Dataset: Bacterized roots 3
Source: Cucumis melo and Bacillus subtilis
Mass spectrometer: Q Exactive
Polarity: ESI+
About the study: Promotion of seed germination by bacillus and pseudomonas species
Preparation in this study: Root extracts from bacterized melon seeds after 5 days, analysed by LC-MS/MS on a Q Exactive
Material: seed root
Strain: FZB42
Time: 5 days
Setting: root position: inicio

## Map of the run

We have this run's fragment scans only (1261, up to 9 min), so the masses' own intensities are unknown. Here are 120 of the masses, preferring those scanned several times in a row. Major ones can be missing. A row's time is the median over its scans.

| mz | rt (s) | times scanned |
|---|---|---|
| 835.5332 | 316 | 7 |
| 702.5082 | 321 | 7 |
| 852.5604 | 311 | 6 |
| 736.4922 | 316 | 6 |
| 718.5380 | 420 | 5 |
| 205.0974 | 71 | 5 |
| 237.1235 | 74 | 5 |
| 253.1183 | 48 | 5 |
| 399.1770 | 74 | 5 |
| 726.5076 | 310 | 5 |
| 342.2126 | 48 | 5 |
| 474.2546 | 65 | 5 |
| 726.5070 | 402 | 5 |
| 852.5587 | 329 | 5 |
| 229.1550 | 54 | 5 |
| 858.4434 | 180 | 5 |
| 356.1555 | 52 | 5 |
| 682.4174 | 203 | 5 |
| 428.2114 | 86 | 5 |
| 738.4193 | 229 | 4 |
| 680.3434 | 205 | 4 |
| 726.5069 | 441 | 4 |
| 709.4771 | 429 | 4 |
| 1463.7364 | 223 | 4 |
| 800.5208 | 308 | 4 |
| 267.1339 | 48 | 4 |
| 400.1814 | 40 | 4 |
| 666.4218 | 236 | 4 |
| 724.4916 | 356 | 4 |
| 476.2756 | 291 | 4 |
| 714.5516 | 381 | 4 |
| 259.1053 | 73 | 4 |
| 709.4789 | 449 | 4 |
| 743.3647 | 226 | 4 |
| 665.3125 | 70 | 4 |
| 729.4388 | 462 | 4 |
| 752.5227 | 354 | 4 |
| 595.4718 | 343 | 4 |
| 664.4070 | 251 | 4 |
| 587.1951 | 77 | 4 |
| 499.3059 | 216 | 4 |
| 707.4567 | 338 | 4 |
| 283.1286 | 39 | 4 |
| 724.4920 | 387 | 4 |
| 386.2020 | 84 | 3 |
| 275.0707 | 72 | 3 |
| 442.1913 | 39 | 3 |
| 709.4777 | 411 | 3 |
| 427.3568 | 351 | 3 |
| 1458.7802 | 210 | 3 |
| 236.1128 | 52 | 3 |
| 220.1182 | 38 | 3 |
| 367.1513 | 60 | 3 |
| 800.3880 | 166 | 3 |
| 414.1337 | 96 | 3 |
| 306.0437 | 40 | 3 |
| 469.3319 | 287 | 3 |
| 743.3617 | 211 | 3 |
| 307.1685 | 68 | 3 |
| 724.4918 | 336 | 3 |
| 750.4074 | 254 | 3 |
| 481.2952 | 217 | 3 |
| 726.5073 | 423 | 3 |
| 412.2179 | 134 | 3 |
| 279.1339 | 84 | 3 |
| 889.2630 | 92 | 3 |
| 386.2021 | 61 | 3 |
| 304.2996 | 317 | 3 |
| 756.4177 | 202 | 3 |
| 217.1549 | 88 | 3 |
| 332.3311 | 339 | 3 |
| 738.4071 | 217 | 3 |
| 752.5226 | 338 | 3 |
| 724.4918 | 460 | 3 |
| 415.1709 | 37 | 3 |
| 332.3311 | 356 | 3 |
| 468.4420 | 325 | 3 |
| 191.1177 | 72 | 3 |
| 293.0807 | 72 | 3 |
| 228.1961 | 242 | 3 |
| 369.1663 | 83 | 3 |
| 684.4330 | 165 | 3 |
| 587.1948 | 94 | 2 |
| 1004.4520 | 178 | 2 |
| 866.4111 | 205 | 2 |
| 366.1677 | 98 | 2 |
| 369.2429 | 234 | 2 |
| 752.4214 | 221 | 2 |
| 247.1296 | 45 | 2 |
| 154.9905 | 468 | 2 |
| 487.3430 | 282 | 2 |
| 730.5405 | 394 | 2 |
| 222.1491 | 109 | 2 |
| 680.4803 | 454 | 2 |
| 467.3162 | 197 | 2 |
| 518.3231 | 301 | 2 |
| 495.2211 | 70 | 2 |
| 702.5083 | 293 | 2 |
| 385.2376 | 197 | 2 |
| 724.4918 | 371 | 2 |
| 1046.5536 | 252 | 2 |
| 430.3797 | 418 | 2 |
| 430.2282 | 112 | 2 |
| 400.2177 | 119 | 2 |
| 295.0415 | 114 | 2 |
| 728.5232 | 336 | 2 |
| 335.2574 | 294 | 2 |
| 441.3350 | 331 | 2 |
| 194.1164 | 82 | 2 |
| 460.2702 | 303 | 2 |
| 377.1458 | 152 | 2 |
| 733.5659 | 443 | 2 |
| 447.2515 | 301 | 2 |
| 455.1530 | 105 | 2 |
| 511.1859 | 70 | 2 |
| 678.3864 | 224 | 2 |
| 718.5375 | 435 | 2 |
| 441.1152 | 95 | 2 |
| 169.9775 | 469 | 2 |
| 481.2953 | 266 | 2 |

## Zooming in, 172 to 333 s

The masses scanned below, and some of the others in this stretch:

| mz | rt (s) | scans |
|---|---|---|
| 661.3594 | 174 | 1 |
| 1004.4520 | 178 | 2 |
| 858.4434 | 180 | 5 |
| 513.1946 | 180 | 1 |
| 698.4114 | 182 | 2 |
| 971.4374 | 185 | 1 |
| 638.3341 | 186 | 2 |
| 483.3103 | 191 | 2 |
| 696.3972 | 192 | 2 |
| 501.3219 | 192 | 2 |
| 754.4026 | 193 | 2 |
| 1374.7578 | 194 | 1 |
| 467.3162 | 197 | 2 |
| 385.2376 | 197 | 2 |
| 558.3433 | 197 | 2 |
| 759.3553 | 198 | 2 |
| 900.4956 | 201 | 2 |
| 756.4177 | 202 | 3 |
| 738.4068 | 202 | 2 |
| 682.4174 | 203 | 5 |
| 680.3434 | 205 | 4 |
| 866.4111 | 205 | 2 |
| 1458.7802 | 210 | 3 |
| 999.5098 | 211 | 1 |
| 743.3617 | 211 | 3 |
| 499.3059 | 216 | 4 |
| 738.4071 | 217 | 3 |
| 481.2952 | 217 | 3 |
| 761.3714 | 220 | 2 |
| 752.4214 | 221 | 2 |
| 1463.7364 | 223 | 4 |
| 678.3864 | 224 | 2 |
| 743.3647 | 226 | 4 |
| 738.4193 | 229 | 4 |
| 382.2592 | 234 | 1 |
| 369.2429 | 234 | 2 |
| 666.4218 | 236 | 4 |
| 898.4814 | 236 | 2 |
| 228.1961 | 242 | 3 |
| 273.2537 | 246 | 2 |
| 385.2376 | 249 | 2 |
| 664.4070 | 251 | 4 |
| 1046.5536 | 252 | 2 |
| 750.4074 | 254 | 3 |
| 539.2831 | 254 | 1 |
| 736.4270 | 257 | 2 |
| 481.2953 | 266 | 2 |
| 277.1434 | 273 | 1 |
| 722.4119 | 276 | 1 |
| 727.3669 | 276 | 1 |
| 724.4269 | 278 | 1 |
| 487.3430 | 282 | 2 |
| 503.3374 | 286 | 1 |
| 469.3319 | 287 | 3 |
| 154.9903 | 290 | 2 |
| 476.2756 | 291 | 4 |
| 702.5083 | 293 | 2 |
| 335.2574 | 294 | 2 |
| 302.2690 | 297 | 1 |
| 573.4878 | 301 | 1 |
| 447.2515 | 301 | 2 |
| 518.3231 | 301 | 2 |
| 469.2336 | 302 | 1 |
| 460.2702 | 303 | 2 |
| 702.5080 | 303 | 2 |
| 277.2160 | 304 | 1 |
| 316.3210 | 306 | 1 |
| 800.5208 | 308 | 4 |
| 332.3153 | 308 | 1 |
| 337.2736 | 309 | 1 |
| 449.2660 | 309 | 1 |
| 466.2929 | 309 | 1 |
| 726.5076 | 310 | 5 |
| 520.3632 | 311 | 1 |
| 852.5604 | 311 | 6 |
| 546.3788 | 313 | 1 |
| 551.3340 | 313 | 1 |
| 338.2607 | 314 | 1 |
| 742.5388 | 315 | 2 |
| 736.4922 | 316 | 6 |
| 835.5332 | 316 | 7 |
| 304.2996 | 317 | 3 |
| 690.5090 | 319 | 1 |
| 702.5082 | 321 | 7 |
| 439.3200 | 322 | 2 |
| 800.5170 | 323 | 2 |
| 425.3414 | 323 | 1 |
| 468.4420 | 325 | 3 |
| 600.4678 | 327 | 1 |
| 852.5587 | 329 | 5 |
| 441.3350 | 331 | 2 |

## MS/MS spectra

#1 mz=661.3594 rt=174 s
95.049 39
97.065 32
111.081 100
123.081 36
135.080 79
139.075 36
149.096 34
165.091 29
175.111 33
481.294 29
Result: Fragment formulas: 135.080 C9H11O+, 123.081 C8H11O+, 111.081 C7H11O+, 95.049 C6H7O+. Ion C36H53O11+, likely [M+H]+ of C36H52O11; structure open. Likely class: Steroids and steroid derivatives.

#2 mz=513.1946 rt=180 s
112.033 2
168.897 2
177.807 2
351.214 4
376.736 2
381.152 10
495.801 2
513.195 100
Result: Fragments: 381.152 C17H26NaO8+, 351.214 C18H32NaO5+. Ion formula probably C22H34NaO12+.

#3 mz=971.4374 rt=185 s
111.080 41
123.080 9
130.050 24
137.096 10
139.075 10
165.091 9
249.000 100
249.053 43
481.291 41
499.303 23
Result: Fragments with one fitting formula: 137.096 C9H13O+, 130.050 C5H8NO3+, 123.080 C8H11O+, 111.080 C7H11O+.

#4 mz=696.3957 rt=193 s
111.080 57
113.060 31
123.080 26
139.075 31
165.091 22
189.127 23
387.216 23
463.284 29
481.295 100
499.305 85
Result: Assigned ions: 499.305 C30H43O6+, 189.127 C13H17O+, 139.075 C8H11O2+, 123.080 C8H11O+, 113.060 C6H9O2+, 111.080 C7H11O+. [M+NH4]+ of C36H54O12. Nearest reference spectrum arvenin III, C1C=C2C(CC(OC3OC(CO)C(O)C(O)C3O)C(=O)C2(C)C)C2(C)C(=O)CC3(C)C(C(C)(O)C(=O)C=CC(C)(C)O)C(O)CC3(C)C12; the fit is partial, so an isomer is as likely. Belongs to Lipids and lipid-like molecules / Steroids and steroid derivatives.

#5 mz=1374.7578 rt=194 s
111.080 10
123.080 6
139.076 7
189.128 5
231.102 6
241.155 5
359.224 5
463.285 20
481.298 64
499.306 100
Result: Comes out with scan 4, and together they fit one molecule, C36H54O12, as [M+NH4]+ there and [2M+NH4]+ here. So this ion is probably C72H112NO24+.

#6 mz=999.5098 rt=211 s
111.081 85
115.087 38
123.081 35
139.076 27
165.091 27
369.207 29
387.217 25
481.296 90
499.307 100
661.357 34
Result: Fragments with one fitting formula: 165.091 C10H13O2+, 123.081 C8H11O+, 115.087 C5H11N2O+, 111.081 C7H11O+.

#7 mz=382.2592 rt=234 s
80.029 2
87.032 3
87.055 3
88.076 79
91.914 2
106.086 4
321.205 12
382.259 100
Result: Ion C21H36NO5+, likely [M+H]+ of C21H35NO5; structure open. A better scan would help confirm this.

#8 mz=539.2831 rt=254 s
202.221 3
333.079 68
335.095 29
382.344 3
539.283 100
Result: Assigned product ions: 335.095 C11H20NaO10+, 333.079 C11H18NaO10+. Ion formula probably C26H44NaO10+. Likely class: Prenol lipids.

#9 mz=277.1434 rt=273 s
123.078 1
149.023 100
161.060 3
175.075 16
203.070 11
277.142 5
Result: Assigned ions: 203.070 C12H11O3+, 175.075 C11H11O2+, 149.023 C8H5O3+. Ion C16H21O4+, likely [M+H]+ of C16H20O4; structure open.

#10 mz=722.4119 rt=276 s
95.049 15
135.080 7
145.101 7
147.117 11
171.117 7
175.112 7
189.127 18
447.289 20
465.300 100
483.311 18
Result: Peaks explained: 483.311 C30H43O5+, 465.300 C30H41O4+, 189.127 C13H17O+, 95.049 C6H7O+. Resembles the [M+NH4]+ spectrum of Cucurbitacin B 2-O-beta-D-glucoside (CC(=O)OC(C)(C)C=CC(=O)C(C)(O)C1C(O)CC2(C)C3CC=C4C(CC(OC5OC(CO)C(O)C(O)C5O)C(=O)C4(C)C)C3(C)C(=O)CC12C, m/z 738.4059); the precursor differs by -O. Likely C38H56O12, observed as [M+NH4]+. The link is tentative.

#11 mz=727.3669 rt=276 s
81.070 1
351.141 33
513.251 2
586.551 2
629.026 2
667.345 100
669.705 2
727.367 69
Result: Elutes with scan 10, and the two masses fit one molecule, C38H56O12, as [M+NH4]+ there and [M+Na]+ here. That would make the ion C38H56NaO12+.
Chance of each structure for C38H56O12 [M+Na]+: CC(=O)OC1CC23CC24CCC(OC2OC(CO)C(O)C(O)C2O)C(C)(C)C4CC=C3C2(C)CC3(O)OC(C(=O)C4OC4(C)C)C(C)C3C12C, p=13% | something else, p=87%

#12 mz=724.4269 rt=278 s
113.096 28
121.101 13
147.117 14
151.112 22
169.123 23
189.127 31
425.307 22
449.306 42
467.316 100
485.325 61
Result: Peaks explained: 485.325 C30H45O5+, 467.316 C30H43O4+, 189.127 C13H17O+. Ion C38H62NO12+, likely [M+NH4]+ of C38H58O12; structure open. Likely class: Steroids and steroid derivatives.

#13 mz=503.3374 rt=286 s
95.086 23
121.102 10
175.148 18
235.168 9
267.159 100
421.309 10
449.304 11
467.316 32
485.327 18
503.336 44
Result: Assigned ions: 485.327 C30H45O5+, 467.316 C30H43O4+, 449.304 C30H41O3+, 267.159 C15H23O4+, 175.148 C13H19+, 95.086 C7H11+. The ion is C30H47O6+.

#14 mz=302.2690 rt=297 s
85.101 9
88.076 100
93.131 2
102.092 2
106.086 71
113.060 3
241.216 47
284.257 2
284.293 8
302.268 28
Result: Assigned product ions: 106.086 C4H12NO2+, 88.076 C4H10NO+. Ion C17H36NO3+, likely [M+H]+ of C17H35NO3; structure open. Likely class: Fatty Acyls.
Chance of each structure for C17H35NO3 [M+H]+: N,N-bis(2-hydroxyethyl)tridecanamide, CCCCCCCCCCCCC(=O)N(CCO)CCO, p=48% | 2-(2-hydroxyethylamino)ethyl tridecanoate, CCCCCCCCCCCCC(=O)OCCNCCO, p=6% | something else, p=46%

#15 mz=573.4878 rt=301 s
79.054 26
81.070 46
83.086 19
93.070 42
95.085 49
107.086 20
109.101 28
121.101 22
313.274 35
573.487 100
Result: Ion formula probably C37H65O4+.

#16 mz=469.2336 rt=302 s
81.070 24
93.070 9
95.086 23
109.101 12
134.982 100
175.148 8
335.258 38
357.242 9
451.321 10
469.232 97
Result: Peaks explained: 335.258 C21H35O3+, 134.982 CH5NaO4P+, 95.086 C7H11+, 81.070 C6H9+. Ion C22H39NaO7P+, likely [M+Na]+ of C22H39O7P; structure open.

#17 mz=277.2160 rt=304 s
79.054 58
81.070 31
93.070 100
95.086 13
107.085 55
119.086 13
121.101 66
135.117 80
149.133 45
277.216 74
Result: Fragment formulas: 135.117 C10H15+, 121.101 C9H13+, 93.070 C7H9+. The ion is C18H29O2+.

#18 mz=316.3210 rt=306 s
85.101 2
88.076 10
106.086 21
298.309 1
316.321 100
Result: Peaks explained: 298.309 C19H40NO+, 85.101 C6H13+. The ion is C19H42NO2+.

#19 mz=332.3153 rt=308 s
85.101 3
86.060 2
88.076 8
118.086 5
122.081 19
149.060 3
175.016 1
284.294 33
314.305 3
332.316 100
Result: Ion formula probably C19H42NO3+.
Chance of each structure for C19H42NO3 [M]+: CCCCCCCCCCCCCCC[N+](O)(CCO)CCO (in silico), p=14% | something else, p=86%

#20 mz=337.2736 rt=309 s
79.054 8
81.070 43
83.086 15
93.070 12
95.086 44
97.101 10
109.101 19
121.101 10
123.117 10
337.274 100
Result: Fragments: 109.101 C8H13+, 95.086 C7H11+, 81.070 C6H9+. The ion is C21H37O3+.

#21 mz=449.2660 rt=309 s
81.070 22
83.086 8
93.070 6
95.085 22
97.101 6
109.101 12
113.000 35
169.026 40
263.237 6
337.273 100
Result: Peaks explained: 337.273 C21H37O3+, 169.026 C4H10O5P+. Ion C22H42O7P+, likely [M+H]+ of C22H41O7P; structure open.
Chance of each structure for C22H41O7P [M+H]+: CCCCCC=CCC=CCCCCCCCC(=O)OCC(O)COP(=O)(O)OC, p=44% | CCCCCC=CCC=CCCCCCCCC(=O)OC(CO)COP(=O)(O)OC (in silico), p=5% | something else, p=51%

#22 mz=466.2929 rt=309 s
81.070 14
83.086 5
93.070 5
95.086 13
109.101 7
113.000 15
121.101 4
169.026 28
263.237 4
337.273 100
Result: Appears at about the same time as scan 21, and together they fit one molecule, C22H41O7P, as [M+H]+ there and [M+NH4]+ here. Fragment formulas: 337.273 C21H37O3+, 169.026 C4H10O5P+, 113.000 CH6O4P+, 109.101 C8H13+, 95.086 C7H11+, 81.070 C6H9+. Tentatively CCCCCC=CCC=CCCCCCCCC(=O)OCC(O)COP(=O)(O)OC or a related isomer (C22H41O7P, [M+NH4]+). Likely class: Glycerophospholipids.

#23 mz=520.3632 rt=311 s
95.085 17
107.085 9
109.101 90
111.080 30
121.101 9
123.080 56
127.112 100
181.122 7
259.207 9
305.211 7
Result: Assigned ions: 127.112 C8H15O+, 123.080 C8H11O+, 121.101 C9H13+, 111.080 C7H11O+, 109.101 C8H13+, 95.085 C7H11+. The ion is C30H50NO6+.

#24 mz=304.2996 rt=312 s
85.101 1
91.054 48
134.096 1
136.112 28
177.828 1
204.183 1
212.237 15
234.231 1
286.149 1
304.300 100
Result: Fragment formulas: 212.237 C14H30N+, 136.112 C9H14N+, 91.054 C7H7+. Ion C21H38N+, likely [M]+ of C21H38N; structure open. Likely class: Benzene and substituted derivatives.

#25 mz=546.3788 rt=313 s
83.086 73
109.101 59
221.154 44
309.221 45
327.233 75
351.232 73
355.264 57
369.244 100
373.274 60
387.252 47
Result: Peaks explained: 373.274 C24H37O3+, 369.244 C24H33O3+, 355.264 C24H35O2+, 327.233 C22H31O2+, 109.101 C8H13+, 83.086 C6H11+. Ion C32H52NO6+, likely [M+NH4]+ of C32H48O6; structure open. Likely class: Steroids and steroid derivatives.

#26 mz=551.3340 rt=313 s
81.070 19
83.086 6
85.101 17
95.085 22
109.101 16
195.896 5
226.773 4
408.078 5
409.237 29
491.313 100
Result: Elutes with scan 25, and the two masses fit one molecule, C32H48O6, as [M+NH4]+ there and [M+Na]+ here. So this ion is probably C32H48NaO6+.

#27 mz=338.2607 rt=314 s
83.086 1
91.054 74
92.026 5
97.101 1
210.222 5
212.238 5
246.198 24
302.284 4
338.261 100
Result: Peaks explained: 246.198 C14H29ClN+, 212.238 C14H30N+, 92.026 C3H7ClN+, 91.054 C7H7+. The ion is C21H37ClN+. Likely class: Benzene and substituted derivatives.

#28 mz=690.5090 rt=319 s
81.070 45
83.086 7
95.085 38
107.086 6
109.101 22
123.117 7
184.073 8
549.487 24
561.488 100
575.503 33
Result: Fragments: 561.488 C36H65O4+, 549.487 C35H65O4+, 184.073 C5H15NO4P+, 109.101 C8H13+, 95.085 C7H11+, 81.070 C6H9+. The ion is C37H73NO8P+.

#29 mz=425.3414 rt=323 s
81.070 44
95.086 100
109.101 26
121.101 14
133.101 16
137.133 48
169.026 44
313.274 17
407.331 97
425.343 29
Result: The ion is C29H45O2+. Likely class: Steroids and steroid derivatives.

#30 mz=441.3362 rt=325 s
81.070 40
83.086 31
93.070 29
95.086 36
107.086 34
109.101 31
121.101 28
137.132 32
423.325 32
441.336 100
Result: The ion is C29H45O3+.

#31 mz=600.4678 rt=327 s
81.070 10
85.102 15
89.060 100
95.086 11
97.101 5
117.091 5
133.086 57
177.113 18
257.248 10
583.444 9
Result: Fragment formulas: 177.113 C8H17O4+, 133.086 C6H13O3+, 89.060 C4H9O2+, 85.102 C6H13+. Level 3: C30H62O10 | [M+NH4]+ | Polidocanol or isomer | C(COCCOCCOCCOCCOCCOCCOCCO)OCCOCCCCCCCCCCCC Chain isomers are possible. Belongs to Organic oxygen compounds > Organooxygen compounds.

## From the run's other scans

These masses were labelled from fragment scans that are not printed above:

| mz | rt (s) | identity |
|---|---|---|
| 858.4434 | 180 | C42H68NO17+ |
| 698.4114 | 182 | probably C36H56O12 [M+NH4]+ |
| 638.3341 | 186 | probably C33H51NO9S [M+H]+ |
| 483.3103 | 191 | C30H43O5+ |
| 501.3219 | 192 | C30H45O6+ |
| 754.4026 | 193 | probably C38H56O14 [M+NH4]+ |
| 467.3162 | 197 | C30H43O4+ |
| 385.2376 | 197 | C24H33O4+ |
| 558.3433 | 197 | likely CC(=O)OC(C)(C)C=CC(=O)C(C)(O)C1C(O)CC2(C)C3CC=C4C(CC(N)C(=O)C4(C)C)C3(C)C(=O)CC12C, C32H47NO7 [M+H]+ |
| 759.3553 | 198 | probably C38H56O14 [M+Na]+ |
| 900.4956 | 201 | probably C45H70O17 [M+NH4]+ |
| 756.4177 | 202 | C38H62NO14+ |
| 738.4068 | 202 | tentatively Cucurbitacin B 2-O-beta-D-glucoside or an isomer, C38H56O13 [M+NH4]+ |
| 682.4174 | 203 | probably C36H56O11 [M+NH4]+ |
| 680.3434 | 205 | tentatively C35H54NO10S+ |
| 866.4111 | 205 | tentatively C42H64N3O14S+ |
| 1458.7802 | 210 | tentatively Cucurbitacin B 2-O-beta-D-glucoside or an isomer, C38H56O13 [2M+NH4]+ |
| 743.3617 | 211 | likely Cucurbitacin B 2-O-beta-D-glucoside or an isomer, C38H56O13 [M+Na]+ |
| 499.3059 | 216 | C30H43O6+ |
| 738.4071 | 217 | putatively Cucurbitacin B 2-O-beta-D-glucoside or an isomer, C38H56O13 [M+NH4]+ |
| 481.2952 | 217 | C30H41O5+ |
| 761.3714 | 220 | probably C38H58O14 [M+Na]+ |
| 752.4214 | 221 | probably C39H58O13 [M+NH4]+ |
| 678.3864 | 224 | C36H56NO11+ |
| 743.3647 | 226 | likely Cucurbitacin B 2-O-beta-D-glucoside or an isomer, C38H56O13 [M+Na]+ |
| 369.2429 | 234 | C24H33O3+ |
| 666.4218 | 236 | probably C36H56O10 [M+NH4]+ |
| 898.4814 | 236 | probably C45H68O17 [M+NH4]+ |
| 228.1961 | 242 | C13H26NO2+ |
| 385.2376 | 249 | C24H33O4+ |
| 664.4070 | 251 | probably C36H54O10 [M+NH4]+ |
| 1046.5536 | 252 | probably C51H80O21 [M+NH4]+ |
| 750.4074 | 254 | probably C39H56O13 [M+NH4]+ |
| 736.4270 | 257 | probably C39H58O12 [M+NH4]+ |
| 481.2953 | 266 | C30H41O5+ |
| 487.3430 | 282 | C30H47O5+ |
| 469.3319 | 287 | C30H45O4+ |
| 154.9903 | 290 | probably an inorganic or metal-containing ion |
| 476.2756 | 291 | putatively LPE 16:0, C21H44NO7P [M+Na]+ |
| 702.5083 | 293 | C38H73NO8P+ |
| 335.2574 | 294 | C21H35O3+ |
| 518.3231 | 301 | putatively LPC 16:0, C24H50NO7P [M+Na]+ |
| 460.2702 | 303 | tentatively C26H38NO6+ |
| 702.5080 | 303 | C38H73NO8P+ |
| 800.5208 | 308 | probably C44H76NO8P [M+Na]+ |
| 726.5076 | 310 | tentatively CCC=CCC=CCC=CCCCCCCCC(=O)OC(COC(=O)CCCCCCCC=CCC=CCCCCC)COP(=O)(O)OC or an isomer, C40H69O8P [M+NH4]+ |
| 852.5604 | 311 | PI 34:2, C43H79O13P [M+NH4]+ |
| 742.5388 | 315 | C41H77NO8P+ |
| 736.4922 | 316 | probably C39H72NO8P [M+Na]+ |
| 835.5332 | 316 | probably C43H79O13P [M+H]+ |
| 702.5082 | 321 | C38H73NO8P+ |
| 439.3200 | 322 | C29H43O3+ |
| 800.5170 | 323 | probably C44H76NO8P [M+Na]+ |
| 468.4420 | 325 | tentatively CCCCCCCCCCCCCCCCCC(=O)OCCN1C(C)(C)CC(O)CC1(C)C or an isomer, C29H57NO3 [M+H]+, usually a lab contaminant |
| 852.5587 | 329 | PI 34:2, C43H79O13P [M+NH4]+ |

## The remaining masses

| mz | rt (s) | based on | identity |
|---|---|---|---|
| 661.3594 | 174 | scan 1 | probably C36H52O11 [M+H]+ |
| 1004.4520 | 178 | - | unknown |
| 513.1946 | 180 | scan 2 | tentatively C22H34NaO12+ |
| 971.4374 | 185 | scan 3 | unknown |
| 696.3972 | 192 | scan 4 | tentatively arvenin III or an isomer, C36H54O12 [M+NH4]+ |
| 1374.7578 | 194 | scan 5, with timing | probably [2M+NH4]+ of the molecule that gives 696.3972 (tentatively arvenin III or an isomer) |
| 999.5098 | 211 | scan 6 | unknown |
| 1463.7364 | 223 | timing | probably [2M+Na]+ of the molecule that gives 743.3647 (likely Cucurbitacin B 2-O-beta-D-glucoside or an isomer) |
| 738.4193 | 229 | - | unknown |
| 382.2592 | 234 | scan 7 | probably C21H35NO5 [M+H]+ |
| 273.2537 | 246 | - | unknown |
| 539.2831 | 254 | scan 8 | tentatively C26H44NaO10+ |
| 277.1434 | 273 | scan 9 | probably C16H20O4 [M+H]+ |
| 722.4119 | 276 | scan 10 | probably C38H56O12 [M+NH4]+ |
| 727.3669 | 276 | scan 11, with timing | probably [M+Na]+ of the molecule that gives 722.4119 (C38H56O12) |
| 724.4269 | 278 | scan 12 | probably C38H58O12 [M+NH4]+ |
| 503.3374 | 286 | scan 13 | C30H47O6+ |
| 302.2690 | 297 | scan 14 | probably C17H35NO3 [M+H]+ |
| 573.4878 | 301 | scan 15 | tentatively C37H65O4+ |
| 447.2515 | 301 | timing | probably [M+H]+ of the molecule that gives 469.2336 (C22H39O7P) |
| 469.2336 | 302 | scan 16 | probably C22H39O7P [M+Na]+ |
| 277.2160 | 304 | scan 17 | C18H29O2+ |
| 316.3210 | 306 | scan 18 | C19H42NO2+ |
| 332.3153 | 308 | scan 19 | tentatively C19H42NO3+ |
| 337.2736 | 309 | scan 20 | C21H37O3+ |
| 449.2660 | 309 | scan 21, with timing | probably [M+H]+ of the molecule that gives 466.2929 (tentatively CCCCCC=CCC=CCCCCCCCC(=O)OCC(O)COP(=O)(O)OC or an isomer) |
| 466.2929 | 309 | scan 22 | tentatively CCCCCC=CCC=CCCCCCCCC(=O)OCC(O)COP(=O)(O)OC or an isomer, C22H41O7P [M+NH4]+ |
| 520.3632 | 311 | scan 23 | C30H50NO6+ |
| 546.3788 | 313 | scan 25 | probably C32H48O6 [M+NH4]+ |
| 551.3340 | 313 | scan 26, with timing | probably [M+Na]+ of the molecule that gives 546.3788 (C32H48O6) |
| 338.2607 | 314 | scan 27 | C21H37ClN+ |
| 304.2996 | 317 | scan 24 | probably C21H38N [M]+ |
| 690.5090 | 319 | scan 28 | C37H73NO8P+ |
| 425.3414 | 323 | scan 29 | C29H45O2+ |
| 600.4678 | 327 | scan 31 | tentatively Polidocanol or an isomer, C30H62O10 [M+NH4]+, usually a lab contaminant |
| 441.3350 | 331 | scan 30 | C29H45O3+ |

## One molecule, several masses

- At 192 s, 2 masses probably come from one molecule, tentatively arvenin III or an isomer (C36H54O12): 696.3972 [M+NH4]+ and 1374.7578 [2M+NH4]+.
- At 226 s, 2 masses probably come from one molecule, likely Cucurbitacin B 2-O-beta-D-glucoside or an isomer (C38H56O13): 743.3647 [M+Na]+ and 1463.7364 [2M+Na]+.
- At 276 s, 2 masses probably come from one molecule, C38H56O12: 722.4119 [M+NH4]+ and 727.3669 [M+Na]+.
- At 302 s, 2 masses probably come from one molecule, C22H39O7P: 469.2336 [M+Na]+ and 447.2515 [M+H]+.
- At 309 s, 2 masses probably come from one molecule, tentatively CCCCCC=CCC=CCCCCCCCC(=O)OCC(O)COP(=O)(O)OC or an isomer (C22H41O7P): 466.2929 [M+NH4]+ and 449.2660 [M+H]+.
- At 313 s, 2 masses probably come from one molecule, C32H48O6: 546.3788 [M+NH4]+ and 551.3340 [M+Na]+.